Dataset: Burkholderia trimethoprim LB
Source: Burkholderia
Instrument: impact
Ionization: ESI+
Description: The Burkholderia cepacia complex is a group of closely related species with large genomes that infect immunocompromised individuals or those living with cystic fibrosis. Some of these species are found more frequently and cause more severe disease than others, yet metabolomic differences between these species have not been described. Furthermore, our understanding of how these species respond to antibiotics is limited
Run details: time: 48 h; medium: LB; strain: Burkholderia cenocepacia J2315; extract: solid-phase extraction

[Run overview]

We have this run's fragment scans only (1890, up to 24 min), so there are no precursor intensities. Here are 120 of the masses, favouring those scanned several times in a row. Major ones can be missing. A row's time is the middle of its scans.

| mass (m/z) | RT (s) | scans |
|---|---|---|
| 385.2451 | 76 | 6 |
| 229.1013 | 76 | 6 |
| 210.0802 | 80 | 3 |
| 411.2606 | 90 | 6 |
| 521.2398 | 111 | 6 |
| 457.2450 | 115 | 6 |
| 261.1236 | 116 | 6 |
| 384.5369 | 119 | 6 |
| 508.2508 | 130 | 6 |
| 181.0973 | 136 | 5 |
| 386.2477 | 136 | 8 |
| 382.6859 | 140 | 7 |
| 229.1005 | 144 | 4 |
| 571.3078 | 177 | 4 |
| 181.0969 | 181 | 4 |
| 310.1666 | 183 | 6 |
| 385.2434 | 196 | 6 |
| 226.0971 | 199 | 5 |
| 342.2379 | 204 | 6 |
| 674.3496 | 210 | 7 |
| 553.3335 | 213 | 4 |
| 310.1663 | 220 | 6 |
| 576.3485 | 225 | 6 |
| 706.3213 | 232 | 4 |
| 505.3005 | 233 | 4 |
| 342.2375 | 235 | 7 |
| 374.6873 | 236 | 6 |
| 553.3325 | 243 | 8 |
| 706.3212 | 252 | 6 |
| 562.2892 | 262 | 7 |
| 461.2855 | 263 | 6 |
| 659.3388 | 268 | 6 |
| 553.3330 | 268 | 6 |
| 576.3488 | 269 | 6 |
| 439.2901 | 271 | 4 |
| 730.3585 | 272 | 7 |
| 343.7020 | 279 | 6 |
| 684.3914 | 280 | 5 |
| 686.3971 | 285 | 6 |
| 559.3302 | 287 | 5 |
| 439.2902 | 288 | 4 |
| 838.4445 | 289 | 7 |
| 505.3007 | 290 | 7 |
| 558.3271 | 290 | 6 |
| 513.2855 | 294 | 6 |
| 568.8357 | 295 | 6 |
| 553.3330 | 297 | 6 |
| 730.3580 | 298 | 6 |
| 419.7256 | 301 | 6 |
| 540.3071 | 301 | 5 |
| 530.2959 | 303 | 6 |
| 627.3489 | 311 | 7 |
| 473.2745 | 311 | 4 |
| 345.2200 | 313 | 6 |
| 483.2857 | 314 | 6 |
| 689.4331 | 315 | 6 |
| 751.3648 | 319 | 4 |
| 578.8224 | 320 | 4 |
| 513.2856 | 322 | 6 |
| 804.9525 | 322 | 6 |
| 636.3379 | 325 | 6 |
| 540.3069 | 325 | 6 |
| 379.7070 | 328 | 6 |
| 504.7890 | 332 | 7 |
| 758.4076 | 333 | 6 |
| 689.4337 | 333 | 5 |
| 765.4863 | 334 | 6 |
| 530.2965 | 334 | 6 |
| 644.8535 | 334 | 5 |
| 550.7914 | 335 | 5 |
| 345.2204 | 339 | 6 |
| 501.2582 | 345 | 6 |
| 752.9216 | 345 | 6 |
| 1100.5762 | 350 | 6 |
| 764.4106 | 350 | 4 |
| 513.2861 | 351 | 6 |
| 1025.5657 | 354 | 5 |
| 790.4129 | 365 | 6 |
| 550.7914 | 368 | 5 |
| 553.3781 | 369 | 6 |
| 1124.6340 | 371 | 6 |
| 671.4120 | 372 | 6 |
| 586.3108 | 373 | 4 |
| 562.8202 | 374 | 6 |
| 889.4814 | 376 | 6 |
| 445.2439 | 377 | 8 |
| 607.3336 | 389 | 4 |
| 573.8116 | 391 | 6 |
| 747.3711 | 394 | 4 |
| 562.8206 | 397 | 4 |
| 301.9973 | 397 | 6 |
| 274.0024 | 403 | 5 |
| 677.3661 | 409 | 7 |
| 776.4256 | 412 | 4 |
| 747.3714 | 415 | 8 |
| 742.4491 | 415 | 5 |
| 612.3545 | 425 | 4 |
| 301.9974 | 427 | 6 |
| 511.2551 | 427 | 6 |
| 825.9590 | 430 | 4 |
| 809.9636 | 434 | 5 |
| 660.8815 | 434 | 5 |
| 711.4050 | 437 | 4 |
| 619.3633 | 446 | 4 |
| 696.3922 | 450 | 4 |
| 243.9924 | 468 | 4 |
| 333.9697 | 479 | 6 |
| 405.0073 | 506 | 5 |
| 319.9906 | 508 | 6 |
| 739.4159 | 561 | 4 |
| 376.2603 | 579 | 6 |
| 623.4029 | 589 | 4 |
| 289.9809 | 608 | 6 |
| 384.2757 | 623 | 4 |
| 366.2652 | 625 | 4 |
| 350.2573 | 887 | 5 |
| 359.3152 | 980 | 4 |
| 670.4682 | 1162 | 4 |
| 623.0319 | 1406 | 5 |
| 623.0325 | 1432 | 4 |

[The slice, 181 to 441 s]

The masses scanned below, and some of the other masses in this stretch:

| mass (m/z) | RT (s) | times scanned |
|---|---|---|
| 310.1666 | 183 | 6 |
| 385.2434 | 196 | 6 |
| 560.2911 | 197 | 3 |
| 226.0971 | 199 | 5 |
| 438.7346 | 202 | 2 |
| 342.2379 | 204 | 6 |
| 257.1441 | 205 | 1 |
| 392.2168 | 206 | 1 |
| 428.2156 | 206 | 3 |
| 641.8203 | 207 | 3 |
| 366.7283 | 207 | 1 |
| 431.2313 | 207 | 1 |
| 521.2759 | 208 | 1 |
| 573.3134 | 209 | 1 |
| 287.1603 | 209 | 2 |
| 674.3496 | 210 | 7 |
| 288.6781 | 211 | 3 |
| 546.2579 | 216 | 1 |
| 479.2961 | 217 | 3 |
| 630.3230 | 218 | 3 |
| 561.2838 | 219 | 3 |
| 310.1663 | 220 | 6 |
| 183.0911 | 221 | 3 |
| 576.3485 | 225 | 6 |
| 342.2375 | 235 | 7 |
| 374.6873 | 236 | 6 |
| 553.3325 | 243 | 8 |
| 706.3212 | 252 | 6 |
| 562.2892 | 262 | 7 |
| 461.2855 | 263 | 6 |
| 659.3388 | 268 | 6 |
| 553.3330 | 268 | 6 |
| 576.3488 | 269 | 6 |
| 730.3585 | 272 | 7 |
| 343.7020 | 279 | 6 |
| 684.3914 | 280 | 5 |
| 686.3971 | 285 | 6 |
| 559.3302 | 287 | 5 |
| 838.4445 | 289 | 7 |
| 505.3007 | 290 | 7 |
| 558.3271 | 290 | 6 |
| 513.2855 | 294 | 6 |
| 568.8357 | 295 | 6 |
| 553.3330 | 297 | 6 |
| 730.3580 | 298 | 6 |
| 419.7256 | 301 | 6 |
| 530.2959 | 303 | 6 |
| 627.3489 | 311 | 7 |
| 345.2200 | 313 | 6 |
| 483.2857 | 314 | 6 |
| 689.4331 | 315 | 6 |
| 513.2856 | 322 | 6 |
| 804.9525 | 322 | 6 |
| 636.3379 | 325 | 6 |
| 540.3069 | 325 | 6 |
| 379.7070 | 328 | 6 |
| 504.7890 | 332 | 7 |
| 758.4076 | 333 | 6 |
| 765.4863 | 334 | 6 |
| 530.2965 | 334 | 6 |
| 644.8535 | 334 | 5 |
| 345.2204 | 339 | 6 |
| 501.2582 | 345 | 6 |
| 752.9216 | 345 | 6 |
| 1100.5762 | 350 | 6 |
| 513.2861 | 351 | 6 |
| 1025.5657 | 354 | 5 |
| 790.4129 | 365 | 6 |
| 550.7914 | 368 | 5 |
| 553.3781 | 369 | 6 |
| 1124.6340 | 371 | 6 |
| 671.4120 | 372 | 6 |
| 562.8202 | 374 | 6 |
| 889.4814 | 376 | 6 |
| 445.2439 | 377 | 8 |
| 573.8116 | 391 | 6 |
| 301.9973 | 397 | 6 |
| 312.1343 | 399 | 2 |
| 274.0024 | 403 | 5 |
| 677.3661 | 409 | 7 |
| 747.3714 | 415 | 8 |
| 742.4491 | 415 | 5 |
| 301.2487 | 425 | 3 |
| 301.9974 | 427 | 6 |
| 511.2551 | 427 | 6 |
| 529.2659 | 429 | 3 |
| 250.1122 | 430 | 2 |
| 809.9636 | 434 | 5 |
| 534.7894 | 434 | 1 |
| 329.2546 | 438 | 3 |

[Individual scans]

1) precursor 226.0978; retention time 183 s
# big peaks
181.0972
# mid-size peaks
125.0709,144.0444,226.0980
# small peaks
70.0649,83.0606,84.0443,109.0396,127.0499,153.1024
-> The ion is C13H12N3O+. This scan alone may not settle the call. Much of the strong signal is not assigned to this ion.

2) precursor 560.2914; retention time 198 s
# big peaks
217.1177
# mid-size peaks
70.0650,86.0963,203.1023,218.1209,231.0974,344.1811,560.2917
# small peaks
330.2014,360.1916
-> C24H42N5O10+; most likely C24H41N5O10 as [M+H]+. No structure assigned. Likely class: Polypeptides.
Fragment ions:
70.0650 C4H8N+
86.0963 C5H12N+
203.1023 C8H15N2O4+
217.1177 C9H17N2O4+
231.0974 C9H15N2O5+
560.2917 precursor
Candidates for C24H41N5O10 [M+H]+, with the chance of each:
CCC(C)C(NC(=O)C(CCC(=O)O)NC(=O)C(N)C(C)O)C(=O)N1CCCC1C(=O)NC(C(=O)O)C(C)O (in silico) (0.12)
CC(C)CC(NC(=O)C(CCC(=O)O)NC(=O)C(N)C(C)O)C(=O)N1CCCC1C(=O)NC(C(=O)O)C(C)O (in silico) (0.07)
other (0.81)

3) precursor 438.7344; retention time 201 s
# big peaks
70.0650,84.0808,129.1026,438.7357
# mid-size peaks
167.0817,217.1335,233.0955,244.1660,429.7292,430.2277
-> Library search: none. Formula: undetermined. Low-mass fragments fit 84.0808 C5H10N+, 70.0650 C4H8N+.

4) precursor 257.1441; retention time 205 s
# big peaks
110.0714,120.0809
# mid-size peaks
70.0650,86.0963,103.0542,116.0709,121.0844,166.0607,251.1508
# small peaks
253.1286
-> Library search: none. Formula: undetermined. Low-mass fragments fit 86.0963 C5H12N+, 70.0650 C4H8N+.

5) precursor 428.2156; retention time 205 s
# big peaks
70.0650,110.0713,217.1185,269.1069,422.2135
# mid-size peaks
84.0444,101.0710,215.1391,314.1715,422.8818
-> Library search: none. Formula: undetermined. Low-mass fragments fit 101.0710 C4H9N2O+, 70.0650 C4H8N+.

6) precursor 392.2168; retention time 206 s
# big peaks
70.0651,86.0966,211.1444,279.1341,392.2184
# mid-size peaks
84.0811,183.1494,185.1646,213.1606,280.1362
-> Tentatively Ile-Pro-Tyr, CCC(C)C(N)C(=O)N1CCCC1C(=O)NC(Cc1ccc(O)cc1)C(=O)O or a related isomer (C20H29N3O5, [M+H]+). Likely class: Carboxylic acids and derivatives.
Fragment ions:
70.0651 C4H8N+
84.0811 C5H10N+
86.0966 C5H12N+
185.1646 C10H21N2O+
211.1444 C11H19N2O2+
213.1606 C11H21N2O2+
279.1341 C14H19N2O4+
392.2184 precursor
Candidates for C20H29N3O5 [M+H]+, with the chance of each:
Ile-Pro-Tyr, CCC(C)C(N)C(=O)N1CCCC1C(=O)NC(Cc1ccc(O)cc1)C(=O)O (0.29)
Leu-Pro-Tyr, CC(C)CC(N)C(=O)N1CCCC1C(=O)NC(Cc1ccc(O)cc1)C(=O)O (0.15)
other (0.56)

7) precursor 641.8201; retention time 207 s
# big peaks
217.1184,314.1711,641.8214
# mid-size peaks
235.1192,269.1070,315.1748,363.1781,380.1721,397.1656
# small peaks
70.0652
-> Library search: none. Formula: undetermined. Low-mass fragments fit 70.0652 C4H8N+.

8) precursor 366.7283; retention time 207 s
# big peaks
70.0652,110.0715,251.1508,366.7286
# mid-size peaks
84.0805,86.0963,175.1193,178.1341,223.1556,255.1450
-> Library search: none. Formula: undetermined. Low-mass fragments fit 86.0963 C5H12N+, 84.0805 C5H10N+, 70.0652 C4H8N+.

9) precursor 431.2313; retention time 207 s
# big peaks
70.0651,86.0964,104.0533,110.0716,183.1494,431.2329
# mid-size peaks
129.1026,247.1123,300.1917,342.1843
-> C19H35N4O5S+; most likely C19H34N4O5S as [M+H]+. No structure assigned. Likely class: Polypeptides.
Fragment ions:
70.0651 C4H8N+
86.0964 C5H12N+
104.0533 C4H10NS+
110.0716 C5H8N3+
129.1026 C6H13N2O+
247.1123 C10H19N2O3S+
300.1917 C14H26N3O4+
342.1843 C16H28N3O3S+
431.2329 precursor
Candidates for C19H34N4O5S [M+H]+, with the chance of each:
CSCCC(N)C(=O)N1CCCC1C(=O)NC(CC(C)C)C(=O)NC(C)C(=O)O (in silico) (0.06)
CCC(C)C(NC(=O)C1CCCN1C(=O)C(N)CCSC)C(=O)NC(C)C(=O)O (in silico) (0.04)
other (0.90)

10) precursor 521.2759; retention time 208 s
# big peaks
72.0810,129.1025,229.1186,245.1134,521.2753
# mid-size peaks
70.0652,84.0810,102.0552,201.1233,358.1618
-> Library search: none. Formula: undetermined. Low-mass fragments fit 102.0552 C4H8NO2+, 84.0810 C5H10N+, 72.0810 C4H10N+, 70.0652 C4H8N+.

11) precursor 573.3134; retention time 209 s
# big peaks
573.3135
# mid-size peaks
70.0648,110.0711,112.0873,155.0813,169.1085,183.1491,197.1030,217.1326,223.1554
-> Tentatively NC(N)=NCCCC(N)C(=O)NCC(=O)N1CCCC1C(=O)NC(Cc1ccccc1)C(=O)N1CCCC1C(=O)O or a related isomer (C27H40N8O6, [M+H]+). Likely class: Polypeptides.
Fragment ions:
70.0648 C4H8N+
110.0711 C5H8N3+
112.0873 C5H10N3+
155.0813 C7H11N2O2+
169.1085 C7H13N4O+
573.3135 precursor

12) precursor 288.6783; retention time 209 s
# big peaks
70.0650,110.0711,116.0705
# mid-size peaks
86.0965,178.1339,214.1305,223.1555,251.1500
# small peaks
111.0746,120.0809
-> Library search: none. Formula: undetermined. Low-mass fragments fit 86.0965 C5H12N+, 70.0650 C4H8N+.

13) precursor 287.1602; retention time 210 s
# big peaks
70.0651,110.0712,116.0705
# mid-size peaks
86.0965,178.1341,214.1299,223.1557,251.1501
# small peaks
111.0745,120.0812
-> C13H23N2O5+; most likely C13H22N2O5 as [M+H]+. No structure assigned.
Fragment ions:
70.0651 C4H8N+
86.0965 C5H12N+
116.0705 C5H10NO2+
120.0812 C8H10N+

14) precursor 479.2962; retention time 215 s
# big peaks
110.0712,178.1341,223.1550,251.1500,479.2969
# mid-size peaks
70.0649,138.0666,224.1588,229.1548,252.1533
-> The ion is C23H39N6O5+. Likely class: Polypeptides.
Fragment ions:
70.0649 C4H8N+
110.0712 C5H8N3+
138.0666 C6H8N3O+
178.1341 C10H16N3+
229.1548 C11H21N2O3+
251.1500 C12H19N4O2+
479.2969 precursor

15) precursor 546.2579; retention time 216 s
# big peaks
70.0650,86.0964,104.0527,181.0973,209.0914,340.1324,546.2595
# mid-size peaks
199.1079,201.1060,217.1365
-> C23H40N5O8S+; most likely C23H39N5O8S as [M+H]+. No structure assigned. Likely class: Polypeptides.
Fragment ions:
70.0650 C4H8N+
86.0964 C5H12N+
104.0527 C4H10NS+
181.0973 C9H13N2O2+
199.1079 C9H15N2O3+
201.1060 C9H17N2OS+
209.0914 C10H13N2O3+
546.2595 precursor

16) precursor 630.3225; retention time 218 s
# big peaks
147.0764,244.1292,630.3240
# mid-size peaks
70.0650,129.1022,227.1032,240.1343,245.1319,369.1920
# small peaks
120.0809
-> C30H44N7O8+; most likely C30H43N7O8 as [M+H]+. No structure assigned.
Fragment ions:
70.0650 C4H8N+
120.0809 C8H10N+
129.1022 C6H13N2O+
147.0764 C5H11N2O3+
240.1343 C11H18N3O3+
630.3240 precursor
Candidates for C30H43N7O8 [M+H]+, with the chance of each:
NCCCCC(NC(=O)C1CCC(=O)N1)C(=O)NC(Cc1ccccc1)C(=O)N1CCCC1C(=O)NC(CCC(N)=O)C(=O)O (in silico) (0.23)
other (0.77)

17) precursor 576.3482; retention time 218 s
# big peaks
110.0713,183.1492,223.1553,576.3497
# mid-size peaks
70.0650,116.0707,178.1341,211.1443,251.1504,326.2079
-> C28H46N7O6+; most likely C28H45N7O6 as [M+H]+. No structure assigned. Likely class: Polypeptides.
Fragment ions:
70.0650 C4H8N+
110.0713 C5H8N3+
116.0707 C5H10NO2+
178.1341 C10H16N3+
211.1443 C11H19N2O2+
576.3497 precursor

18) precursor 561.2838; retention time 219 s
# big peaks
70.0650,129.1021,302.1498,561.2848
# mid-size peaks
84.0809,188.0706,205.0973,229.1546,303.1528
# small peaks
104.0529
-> C27H41N6O5S+; most likely C27H40N6O5S as [M+H]+. No structure assigned.
Fragment ions:
70.0650 C4H8N+
84.0809 C5H10N+
104.0529 C4H10NS+
129.1021 C6H13N2O+
188.0706 C11H10NO2+
205.0973 C11H13N2O2+
229.1546 C11H21N2O3+
561.2848 precursor
Candidates for C27H40N6O5S [M+H]+, with the chance of each:
CSCCC(N)C(=O)NC(CCCCN)C(=O)N1CCCC1C(=O)NC(Cc1c[nH]c2ccccc12)C(=O)O (in silico) (0.20)
other (0.80)

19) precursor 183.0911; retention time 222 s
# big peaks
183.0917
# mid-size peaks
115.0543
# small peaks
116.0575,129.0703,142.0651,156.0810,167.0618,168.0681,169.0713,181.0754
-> [M+H]+ of Harman (C12H10N2); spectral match. c12[nH]c3ccccc3c1ccnc2C. (Harmala alkaloids).
Fragment ions:
115.0543 C9H7+
129.0703 C10H9+
142.0651 C10H8N+
156.0810 C11H10N+
167.0618 C11H7N2+
183.0917 precursor

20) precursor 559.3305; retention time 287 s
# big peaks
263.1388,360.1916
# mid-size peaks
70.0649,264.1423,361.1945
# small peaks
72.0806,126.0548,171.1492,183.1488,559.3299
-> Tentatively CC(C)C(N)C(=O)NC(C(=O)N1CCCC1C(=O)N1CCCC1C(=O)NC(Cc1ccccc1)C(=O)O)C(C)C or a related isomer (C29H43N5O6, [M+H]+). Likely class: Polypeptides. What was isolated is the M+1 isotope of that ion.

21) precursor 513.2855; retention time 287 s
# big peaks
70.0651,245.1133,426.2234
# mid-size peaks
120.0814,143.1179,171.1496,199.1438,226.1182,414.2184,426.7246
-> Ion formula probably C26H37N6O5+. This spectrum alone may not be enough to confirm it.
Fragment ions:
70.0651 C4H8N+
120.0814 C8H10N+
143.1179 C7H15N2O+
171.1496 C9H19N2O+
199.1438 C10H19N2O2+
226.1182 C10H16N3O3+
Candidates for C26H36N6O5 [M+H]+, with the chance of each:
Angiotensin I/II (5-8), CCC(C)C(N)C(=O)NC(Cc1cnc[nH]1)C(=O)N1CCCC1C(=O)NC(Cc1ccccc1)C(=O)O (0.29)
CC(C)CC(N)C(=O)NC(Cc1cnc[nH]1)C(=O)N1CCCC1C(=O)NC(Cc1ccccc1)C(=O)O (in silico) (0.03)
other (0.68)

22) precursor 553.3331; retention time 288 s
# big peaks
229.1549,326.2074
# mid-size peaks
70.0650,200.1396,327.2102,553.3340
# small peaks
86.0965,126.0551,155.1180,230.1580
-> Tentatively CCC(C)C(NC(=O)C(N)CC(N)=O)C(=O)N1CCCC1C(=O)N1CCCC1C(=O)NC(CC(C)C)C(=O)O or a related isomer (C26H44N6O7, [M+H]+). Likely class: Polypeptides.
Fragment ions:
70.0650 C4H8N+
86.0965 C5H12N+
126.0551 C6H8NO2+
155.1180 C8H15N2O+
200.1396 C9H18N3O2+
229.1549 C11H21N2O3+
553.3340 precursor

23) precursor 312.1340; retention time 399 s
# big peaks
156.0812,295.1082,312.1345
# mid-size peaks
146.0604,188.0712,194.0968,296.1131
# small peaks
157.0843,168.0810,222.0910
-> The ion is C17H18N3O3+.
Fragment ions:
146.0604 C9H8NO+
156.0812 C11H10N+
168.0810 C12H10N+
188.0712 C11H10NO2+
194.0968 C14H12N+
222.0910 C15H12NO+
295.1082 C17H15N2O3+
312.1345 precursor

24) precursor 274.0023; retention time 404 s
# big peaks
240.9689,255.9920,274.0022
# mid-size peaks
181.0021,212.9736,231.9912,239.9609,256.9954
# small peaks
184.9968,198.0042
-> Putatively 7-hydroxy-5,8-bis(methylsulanyl)-4H-1,4-benzothiazin-3-one (C10H11NO2S3, [M+H]+): CSc1cc(O)c(SC)c2c1NC(=O)CS2.
Fragment ions:
198.0042 C8H8NOS2+
231.9912 C8H10NOS3+
239.9609 C9H6NOS3+
255.9920 C10H10NOS3+
274.0022 precursor

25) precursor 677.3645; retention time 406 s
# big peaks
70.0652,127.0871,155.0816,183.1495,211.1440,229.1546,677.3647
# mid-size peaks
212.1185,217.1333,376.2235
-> C36H49N6O7+; most likely C36H48N6O7 as [M+H]+. No structure assigned. Likely class: Polypeptides.
Fragment ions:
70.0652 C4H8N+
127.0871 C6H11N2O+
155.0816 C7H11N2O2+
211.1440 C11H19N2O2+
212.1185 C13H14N3+
217.1333 C13H17N2O+
229.1546 C11H21N2O3+
677.3647 precursor
Candidates for C36H48N6O7 [M+H]+, with the chance of each:
CC(C)CC(NC(=O)C1CCCN1C(=O)C(Cc1ccccc1)NC(=O)C1CCCN1C(=O)CN)C(=O)NC(Cc1ccccc1)C(=O)O (in silico) (0.11)
CCC(C)C(NC(=O)C1CCCN1C(=O)C(Cc1ccccc1)NC(=O)C1CCCN1C(=O)CN)C(=O)NC(Cc1ccccc1)C(=O)O (in silico) (0.05)
other (0.84)

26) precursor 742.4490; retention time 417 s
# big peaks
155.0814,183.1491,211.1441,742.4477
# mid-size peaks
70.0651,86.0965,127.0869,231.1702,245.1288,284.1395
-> C38H60N7O8+; most likely C38H59N7O8 as [M+H]+. No structure assigned.
Fragment ions:
70.0651 C4H8N+
86.0965 C5H12N+
127.0869 C6H11N2O+
155.0814 C7H11N2O2+
211.1441 C11H19N2O2+
231.1702 C11H23N2O3+
245.1288 C14H17N2O2+
284.1395 C16H18N3O2+
742.4477 precursor
Candidates for C38H59N7O8 [M+H]+, with the chance of each:
CCC(C)C(NC(=O)C(NC(=O)C1CCCN1C(=O)C(Cc1ccccc1)NC(=O)C1CCCN1C(=O)CN)C(C)CC)C(=O)NC(C(=O)O)C(C)C (0.48)
CCC(C)C(NC(=O)C1CCCN1C(=O)C(Cc1ccccc1)NC(=O)C1CCCN1C(=O)CN)C(=O)NC(CC(C)C)C(=O)NC(C(=O)O)C(C)C (0.12)
other (0.40)

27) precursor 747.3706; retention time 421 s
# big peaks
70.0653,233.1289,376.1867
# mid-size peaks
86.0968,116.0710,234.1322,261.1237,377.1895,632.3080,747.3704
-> C39H51N6O9+; most likely C39H50N6O9 as [M+H]+. No structure assigned.
Fragment ions:
70.0653 C4H8N+
86.0968 C5H12N+
116.0710 C5H10NO2+
233.1289 C13H17N2O2+
261.1237 C14H17N2O3+
632.3080 C34H42N5O7+
747.3704 precursor
Candidates for C39H50N6O9 [M+H]+, with the chance of each:
CC(C)CC(NC(=O)C(Cc1ccccc1)NC(=O)C1CCC(=O)N1)C(=O)N1CCCC1C(=O)NC(Cc1ccc(O)cc1)C(=O)N1CCCC1C(=O)O (in silico) (0.16)
other (0.84)

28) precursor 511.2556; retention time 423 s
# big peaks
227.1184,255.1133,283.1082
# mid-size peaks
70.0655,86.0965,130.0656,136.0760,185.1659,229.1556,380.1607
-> C27H35N4O6+; most likely C27H34N4O6 as [M+H]+. No structure assigned.
Fragment ions:
70.0655 C4H8N+
86.0965 C5H12N+
130.0656 C9H8N+
136.0760 C8H10NO+
185.1659 C10H21N2O+
227.1184 C14H15N2O+
229.1556 C11H21N2O3+
255.1133 C15H15N2O2+
283.1082 C16H15N2O3+
380.1607 C21H22N3O4+

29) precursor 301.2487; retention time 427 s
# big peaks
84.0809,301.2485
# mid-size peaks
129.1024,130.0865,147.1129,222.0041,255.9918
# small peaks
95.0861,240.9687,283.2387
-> The ion is C16H33N2O3+. Likely class: Carboxylic acids and derivatives.
Fragment ions:
84.0809 C5H10N+
95.0861 C7H11+
129.1024 C6H13N2O+
130.0865 C6H12NO2+
147.1129 C6H15N2O2+
283.2387 C16H31N2O2+
301.2485 precursor

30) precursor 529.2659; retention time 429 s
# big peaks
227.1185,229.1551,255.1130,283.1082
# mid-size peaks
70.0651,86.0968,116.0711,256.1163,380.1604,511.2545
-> The ion is C27H37N4O7+. This ion alone may not settle the call.
Fragment ions:
70.0651 C4H8N+
86.0968 C5H12N+
116.0711 C5H10NO2+
227.1185 C14H15N2O+
229.1551 C11H21N2O3+
255.1130 C15H15N2O2+
283.1082 C16H15N2O3+
380.1604 C21H22N3O4+
511.2545 C27H35N4O6+

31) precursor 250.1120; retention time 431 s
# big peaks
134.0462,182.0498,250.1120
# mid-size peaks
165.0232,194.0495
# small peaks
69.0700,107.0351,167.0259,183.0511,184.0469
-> C11H16N5S+; most likely C11H15N5S as [M+H]+. No structure assigned.
Fragment ions:
134.0462 C5H4N5+
165.0232 C6H5N4S+
182.0498 C6H8N5S+
194.0495 C7H8N5S+
250.1120 precursor
Candidates for C11H15N5S [M+H]+, with the chance of each:
N-(3-methylbut-2-enyl)-2-methylsulfanyl-7H-purin-6-amine, CSc1nc(NCC=C(C)C)c2[nH]cnc2n1 (0.34)
other (0.66)

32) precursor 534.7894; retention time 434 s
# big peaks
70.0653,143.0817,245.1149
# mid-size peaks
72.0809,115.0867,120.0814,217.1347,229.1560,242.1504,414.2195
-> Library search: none. Formula: undetermined. Low-mass fragments fit 115.0867 C5H11N2O+, 72.0809 C4H10N+, 70.0653 C4H8N+.

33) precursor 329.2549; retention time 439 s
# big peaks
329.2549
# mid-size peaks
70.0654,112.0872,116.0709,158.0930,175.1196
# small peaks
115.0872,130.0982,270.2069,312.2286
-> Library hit: C10:0 N-Acyl Arginine; C16H32N4O3; [M+H]+; CCCCCCCCCC(=O)NC(CCCN=C(N)N)C(=O)O.
Fragment ions:
70.0654 C4H8N+
112.0872 C5H10N3+
115.0872 C5H11N2O+
116.0709 C5H10NO2+
130.0982 C5H12N3O+
158.0930 C6H12N3O2+
175.1196 C6H15N4O2+
270.2069 C15H28NO3+
312.2286 C16H30N3O3+
329.2549 precursor

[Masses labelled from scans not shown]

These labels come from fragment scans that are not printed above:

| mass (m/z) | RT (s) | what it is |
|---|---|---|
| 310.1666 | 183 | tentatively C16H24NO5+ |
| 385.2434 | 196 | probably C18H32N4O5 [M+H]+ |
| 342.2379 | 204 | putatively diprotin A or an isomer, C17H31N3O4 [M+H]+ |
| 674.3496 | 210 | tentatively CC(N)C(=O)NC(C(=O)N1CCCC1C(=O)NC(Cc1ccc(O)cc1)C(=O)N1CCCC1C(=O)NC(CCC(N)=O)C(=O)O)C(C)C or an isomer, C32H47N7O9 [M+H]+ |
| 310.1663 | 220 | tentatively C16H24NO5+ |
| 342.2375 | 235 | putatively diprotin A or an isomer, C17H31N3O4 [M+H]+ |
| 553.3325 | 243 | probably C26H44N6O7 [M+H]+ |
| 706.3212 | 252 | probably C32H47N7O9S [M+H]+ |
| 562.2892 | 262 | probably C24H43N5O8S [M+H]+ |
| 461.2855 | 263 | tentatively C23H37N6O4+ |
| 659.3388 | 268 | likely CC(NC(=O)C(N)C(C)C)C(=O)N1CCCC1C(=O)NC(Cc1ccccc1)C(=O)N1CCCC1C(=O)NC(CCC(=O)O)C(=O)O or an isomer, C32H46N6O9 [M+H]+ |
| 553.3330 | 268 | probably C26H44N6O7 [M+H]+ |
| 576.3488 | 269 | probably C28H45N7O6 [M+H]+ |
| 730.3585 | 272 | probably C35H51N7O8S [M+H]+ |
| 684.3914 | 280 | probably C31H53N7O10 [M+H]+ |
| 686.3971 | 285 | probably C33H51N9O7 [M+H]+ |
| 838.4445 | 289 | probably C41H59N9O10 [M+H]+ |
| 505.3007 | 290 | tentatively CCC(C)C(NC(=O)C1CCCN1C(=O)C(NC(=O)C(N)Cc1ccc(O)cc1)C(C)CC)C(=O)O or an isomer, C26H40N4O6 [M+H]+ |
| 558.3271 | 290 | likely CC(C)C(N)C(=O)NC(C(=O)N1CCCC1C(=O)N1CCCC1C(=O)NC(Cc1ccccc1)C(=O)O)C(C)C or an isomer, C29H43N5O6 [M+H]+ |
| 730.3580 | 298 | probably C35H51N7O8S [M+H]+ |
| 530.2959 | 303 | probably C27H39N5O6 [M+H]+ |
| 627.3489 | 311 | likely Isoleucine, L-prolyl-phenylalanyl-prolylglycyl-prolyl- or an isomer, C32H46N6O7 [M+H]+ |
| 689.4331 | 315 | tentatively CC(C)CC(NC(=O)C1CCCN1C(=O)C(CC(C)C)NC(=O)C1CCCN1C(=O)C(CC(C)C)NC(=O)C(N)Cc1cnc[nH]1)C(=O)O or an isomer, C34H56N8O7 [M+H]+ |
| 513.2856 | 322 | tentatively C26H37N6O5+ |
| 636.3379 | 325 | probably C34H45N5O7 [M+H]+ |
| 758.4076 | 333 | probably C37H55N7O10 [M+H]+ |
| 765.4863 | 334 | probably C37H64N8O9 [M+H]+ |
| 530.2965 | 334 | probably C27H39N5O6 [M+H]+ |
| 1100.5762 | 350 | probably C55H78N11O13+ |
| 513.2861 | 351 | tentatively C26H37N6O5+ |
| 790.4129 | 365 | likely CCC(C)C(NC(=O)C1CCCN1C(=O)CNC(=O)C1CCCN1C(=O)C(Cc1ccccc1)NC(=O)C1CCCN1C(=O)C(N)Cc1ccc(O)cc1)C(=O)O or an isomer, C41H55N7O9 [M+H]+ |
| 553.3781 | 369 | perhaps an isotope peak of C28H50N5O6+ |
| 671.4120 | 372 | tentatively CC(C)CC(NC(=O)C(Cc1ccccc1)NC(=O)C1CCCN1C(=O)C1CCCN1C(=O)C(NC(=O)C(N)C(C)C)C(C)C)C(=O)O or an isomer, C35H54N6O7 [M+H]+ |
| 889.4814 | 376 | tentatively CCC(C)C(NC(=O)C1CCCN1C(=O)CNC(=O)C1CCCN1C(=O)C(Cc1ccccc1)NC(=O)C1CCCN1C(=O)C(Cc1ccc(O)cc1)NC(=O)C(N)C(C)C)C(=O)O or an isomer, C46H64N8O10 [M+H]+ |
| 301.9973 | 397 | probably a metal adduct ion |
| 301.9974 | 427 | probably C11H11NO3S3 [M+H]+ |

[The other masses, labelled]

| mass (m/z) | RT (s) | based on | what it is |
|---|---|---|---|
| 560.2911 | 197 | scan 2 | probably C24H41N5O10 [M+H]+ |
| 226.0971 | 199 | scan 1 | probably C13H12N3O+ (the spectrum may be mixed) |
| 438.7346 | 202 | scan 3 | unknown |
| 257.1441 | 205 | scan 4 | unknown |
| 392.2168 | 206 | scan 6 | tentatively Ile-Pro-Tyr or an isomer, C20H29N3O5 [M+H]+ |
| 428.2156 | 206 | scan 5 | unknown |
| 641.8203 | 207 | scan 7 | unknown |
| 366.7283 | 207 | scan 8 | unknown |
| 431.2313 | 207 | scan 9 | probably C19H34N4O5S [M+H]+ |
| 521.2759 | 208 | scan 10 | unknown |
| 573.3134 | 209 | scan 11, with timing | tentatively NC(N)=NCCCC(N)C(=O)NCC(=O)N1CCCC1C(=O)NC(Cc1ccccc1)C(=O)N1CCCC1C(=O)O or an isomer, C27H40N8O6 [M+H]+, though it may just be [2M+H]+ of the molecule that gives 287.1603 (C13H22N2O5) |
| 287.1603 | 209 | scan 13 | probably C13H22N2O5 [M+H]+ |
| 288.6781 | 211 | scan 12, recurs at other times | unknown (perhaps background, or a peak's tail) |
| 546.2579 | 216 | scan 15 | probably C23H39N5O8S [M+H]+ |
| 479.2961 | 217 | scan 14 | C23H39N6O5+ |
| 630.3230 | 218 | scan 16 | probably C30H43N7O8 [M+H]+ |
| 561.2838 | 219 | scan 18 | probably C27H40N6O5S [M+H]+ |
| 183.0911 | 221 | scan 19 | putatively Harman, C12H10N2 [M+H]+ |
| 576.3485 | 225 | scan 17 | probably C28H45N7O6 [M+H]+ |
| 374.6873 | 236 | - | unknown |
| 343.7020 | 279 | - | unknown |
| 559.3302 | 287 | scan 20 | perhaps an isotope peak of C29H44N5O6+ |
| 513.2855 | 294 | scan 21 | tentatively C26H37N6O5+ |
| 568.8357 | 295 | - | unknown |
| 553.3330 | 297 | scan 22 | tentatively CCC(C)C(NC(=O)C(N)CC(N)=O)C(=O)N1CCCC1C(=O)N1CCCC1C(=O)NC(CC(C)C)C(=O)O or an isomer, C26H44N6O7 [M+H]+ |
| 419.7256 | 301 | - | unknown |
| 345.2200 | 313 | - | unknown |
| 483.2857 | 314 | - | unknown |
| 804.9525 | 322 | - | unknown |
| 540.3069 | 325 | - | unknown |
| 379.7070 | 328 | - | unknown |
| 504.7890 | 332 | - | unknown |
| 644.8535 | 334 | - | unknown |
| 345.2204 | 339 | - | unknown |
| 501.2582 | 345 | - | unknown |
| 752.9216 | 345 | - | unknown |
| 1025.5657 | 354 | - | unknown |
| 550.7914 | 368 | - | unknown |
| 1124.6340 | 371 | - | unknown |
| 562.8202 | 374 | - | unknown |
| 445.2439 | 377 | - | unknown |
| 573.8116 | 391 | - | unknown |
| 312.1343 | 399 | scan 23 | C17H18N3O3+ |
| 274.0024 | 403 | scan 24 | putatively 7-hydroxy-5,8-bis(methylsulanyl)-4H-1,4-benzothiazin-3-one, C10H11NO2S3 [M+H]+ |
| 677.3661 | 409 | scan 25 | probably C36H48N6O7 [M+H]+ |
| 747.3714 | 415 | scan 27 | probably C39H50N6O9 [M+H]+ |
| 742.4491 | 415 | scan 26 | probably C38H59N7O8 [M+H]+ |
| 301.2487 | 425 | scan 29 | C16H33N2O3+ |
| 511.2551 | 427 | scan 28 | probably C27H34N4O6 [M+H]+ |
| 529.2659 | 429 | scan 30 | probably C27H37N4O7+ |
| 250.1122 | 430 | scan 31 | probably C11H15N5S [M+H]+ |
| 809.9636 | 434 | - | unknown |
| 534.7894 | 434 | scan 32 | unknown |
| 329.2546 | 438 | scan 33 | putatively C10:0 N-Acyl Arginine, C16H32N4O3 [M+H]+ |